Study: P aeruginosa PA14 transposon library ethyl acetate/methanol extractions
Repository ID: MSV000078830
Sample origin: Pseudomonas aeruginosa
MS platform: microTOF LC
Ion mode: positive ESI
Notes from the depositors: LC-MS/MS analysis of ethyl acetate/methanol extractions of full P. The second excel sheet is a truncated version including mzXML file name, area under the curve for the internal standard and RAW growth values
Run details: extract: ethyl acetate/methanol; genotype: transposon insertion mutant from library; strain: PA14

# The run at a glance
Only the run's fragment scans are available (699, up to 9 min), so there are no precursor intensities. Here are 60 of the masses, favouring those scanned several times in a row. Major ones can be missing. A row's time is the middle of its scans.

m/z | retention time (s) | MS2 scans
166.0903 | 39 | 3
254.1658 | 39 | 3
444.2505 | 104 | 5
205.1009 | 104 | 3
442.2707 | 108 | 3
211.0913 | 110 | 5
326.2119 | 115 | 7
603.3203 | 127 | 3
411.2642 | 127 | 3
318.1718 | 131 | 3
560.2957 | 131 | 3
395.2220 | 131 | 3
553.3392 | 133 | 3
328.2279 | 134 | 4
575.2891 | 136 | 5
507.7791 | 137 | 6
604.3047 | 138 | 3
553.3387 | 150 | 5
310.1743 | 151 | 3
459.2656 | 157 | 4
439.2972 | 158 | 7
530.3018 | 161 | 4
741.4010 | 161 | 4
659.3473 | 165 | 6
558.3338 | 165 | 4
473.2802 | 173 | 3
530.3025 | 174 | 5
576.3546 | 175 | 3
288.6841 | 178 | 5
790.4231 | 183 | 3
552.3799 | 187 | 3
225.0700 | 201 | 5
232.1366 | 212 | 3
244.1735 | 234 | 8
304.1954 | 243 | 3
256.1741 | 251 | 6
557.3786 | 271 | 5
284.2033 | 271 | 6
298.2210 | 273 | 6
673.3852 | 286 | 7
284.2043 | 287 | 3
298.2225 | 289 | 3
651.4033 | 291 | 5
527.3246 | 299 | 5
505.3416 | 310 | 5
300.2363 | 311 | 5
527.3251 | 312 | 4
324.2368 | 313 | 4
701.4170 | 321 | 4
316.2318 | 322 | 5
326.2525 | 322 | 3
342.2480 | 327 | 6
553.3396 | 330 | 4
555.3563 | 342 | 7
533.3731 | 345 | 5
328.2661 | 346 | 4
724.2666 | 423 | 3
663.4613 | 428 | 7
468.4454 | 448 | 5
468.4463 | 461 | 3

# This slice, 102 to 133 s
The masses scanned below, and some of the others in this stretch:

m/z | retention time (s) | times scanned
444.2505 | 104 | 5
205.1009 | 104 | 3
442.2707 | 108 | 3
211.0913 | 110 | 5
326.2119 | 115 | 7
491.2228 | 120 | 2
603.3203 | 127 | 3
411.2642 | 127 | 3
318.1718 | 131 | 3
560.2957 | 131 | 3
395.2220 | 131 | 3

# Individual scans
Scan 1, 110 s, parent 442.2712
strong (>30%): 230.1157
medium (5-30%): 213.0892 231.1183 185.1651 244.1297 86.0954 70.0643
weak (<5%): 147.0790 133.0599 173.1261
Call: Ion C20H36N5O6+, likely [M+H]+ of C20H35N5O6; structure open.
Possible structures for C20H35N5O6 [M+H]+ (probability): CCC(C)C(N)C(=O)NC(C(=O)N1CCCC1C(=O)NC(CC(N)=O)C(=O)O)C(C)C (in silico): 0.08 | CC(C)CC(N)C(=O)NC(C(=O)N1CCCC1C(=O)NC(CC(N)=O)C(=O)O)C(C)C (in silico): 0.04 | other: 0.88
Peak assignments: 70.0643: C4H8N+ | 86.0954: C5H12N+ | 133.0599: C4H9N2O3+ | 185.1651: C10H21N2O+ | 244.1297: C10H18N3O4+

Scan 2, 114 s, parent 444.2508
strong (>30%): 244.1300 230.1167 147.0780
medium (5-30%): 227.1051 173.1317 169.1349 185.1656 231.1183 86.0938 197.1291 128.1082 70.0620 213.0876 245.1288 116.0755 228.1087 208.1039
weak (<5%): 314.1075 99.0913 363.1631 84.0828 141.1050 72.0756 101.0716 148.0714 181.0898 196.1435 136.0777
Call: Ion C19H34N5O7+, likely [M+H]+ of C19H33N5O7; structure open.
Possible structures for C19H33N5O7 [M+H]+ (probability): CCC(C)C(NC(=O)C(N)CO)C(=O)N1CCCC1C(=O)NC(CCC(N)=O)C(=O)O (in silico): 0.09 | CC(C)CC(NC(=O)C(N)CO)C(=O)N1CCCC1C(=O)NC(CCC(N)=O)C(=O)O (in silico): 0.06 | other: 0.85
Peak assignments: 99.0913: C5H11N2+ | 128.1082: C7H14NO+ | 147.0780: C5H11N2O3+ | 169.1349: C9H17N2O+ | 173.1317: C13H17+ | 185.1656: C10H21N2O+ | 197.1291: C10H17N2O2+ | 208.1039: C5H14N5O4+ | 213.0876: C9H13N2O4+ | 230.1167: C14H16NO2+ | 244.1300: C10H18N3O4+ | 314.1075: C11H16N5O6+ | 363.1631: C17H23N4O5+

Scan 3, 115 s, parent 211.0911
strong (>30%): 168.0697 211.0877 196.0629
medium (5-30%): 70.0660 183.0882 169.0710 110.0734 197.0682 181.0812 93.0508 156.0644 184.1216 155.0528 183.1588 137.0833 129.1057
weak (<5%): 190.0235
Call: The ion is C10H15N2OS+. Another ion of the same compound would help confirm this.
Peak assignments: 70.0660: C4H8N+ | 155.0528: C8H11OS+ (C2H4N2 lost) | 181.0812: C9H13N2S+ (CH2O lost) | 211.0877: C10H15N2OS+ (precursor)

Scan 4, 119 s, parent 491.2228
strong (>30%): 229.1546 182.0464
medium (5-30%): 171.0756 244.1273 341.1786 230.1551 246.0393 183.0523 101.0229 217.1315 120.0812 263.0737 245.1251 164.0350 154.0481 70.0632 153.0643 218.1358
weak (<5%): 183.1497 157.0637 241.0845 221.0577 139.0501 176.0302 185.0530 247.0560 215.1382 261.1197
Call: Ion C20H35N4O8S+, likely [M+H]+ of C20H34N4O8S; structure open. Class: Polypeptides.
Peak assignments: 70.0632: C4H8N+ | 101.0229: C4H5O3+ | 120.0812: C8H10N+ | 139.0501: C6H7N2O2+ | 153.0643: C7H9N2O2+ | 157.0637: C11H9O+ | 164.0350: C8H6NO3+ | 171.0756: C7H11N2O3+ | 176.0302: C4H6N3O5+ | 183.1497: C10H19N2O+ | 229.1546: C11H21N2O3+ | 244.1273: C10H18N3O4+ | 245.1251: C9H17N4O4+

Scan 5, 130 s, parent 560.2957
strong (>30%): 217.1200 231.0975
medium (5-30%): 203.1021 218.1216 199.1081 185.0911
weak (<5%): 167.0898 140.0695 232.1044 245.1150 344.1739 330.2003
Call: Ion C24H42N5O10+, likely [M+H]+ of C24H41N5O10; structure open. Class: Polypeptides.
Possible structures for C24H41N5O10 [M+H]+ (probability): CCC(C)C(NC(=O)C(CCC(=O)O)NC(=O)C(N)C(C)O)C(=O)N1CCCC1C(=O)NC(C(=O)O)C(C)O (in silico): 0.10 | CC(C)CC(NC(=O)C(CCC(=O)O)NC(=O)C(N)C(C)O)C(=O)N1CCCC1C(=O)NC(C(=O)O)C(C)O (in silico): 0.05 | other: 0.85
Peak assignments: 185.0911: C8H13N2O3+ | 199.1081: C9H15N2O3+ | 203.1021: C8H15N2O4+ | 231.0975: C9H15N2O5+

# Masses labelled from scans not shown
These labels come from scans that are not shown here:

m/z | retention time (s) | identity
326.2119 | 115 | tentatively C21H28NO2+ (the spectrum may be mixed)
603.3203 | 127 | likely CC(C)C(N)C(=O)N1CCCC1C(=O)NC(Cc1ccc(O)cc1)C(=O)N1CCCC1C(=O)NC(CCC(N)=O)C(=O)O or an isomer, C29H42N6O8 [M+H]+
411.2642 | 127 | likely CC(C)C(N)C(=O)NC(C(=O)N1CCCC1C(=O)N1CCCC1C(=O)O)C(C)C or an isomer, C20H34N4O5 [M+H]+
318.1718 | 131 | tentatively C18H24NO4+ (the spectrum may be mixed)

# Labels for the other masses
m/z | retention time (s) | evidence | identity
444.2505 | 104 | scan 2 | probably C19H33N5O7 [M+H]+
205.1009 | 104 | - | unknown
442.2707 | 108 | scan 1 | probably C20H35N5O6 [M+H]+
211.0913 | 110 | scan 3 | probably C10H15N2OS+
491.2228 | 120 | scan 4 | probably C20H34N4O8S [M+H]+
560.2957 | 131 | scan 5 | probably C24H41N5O10 [M+H]+
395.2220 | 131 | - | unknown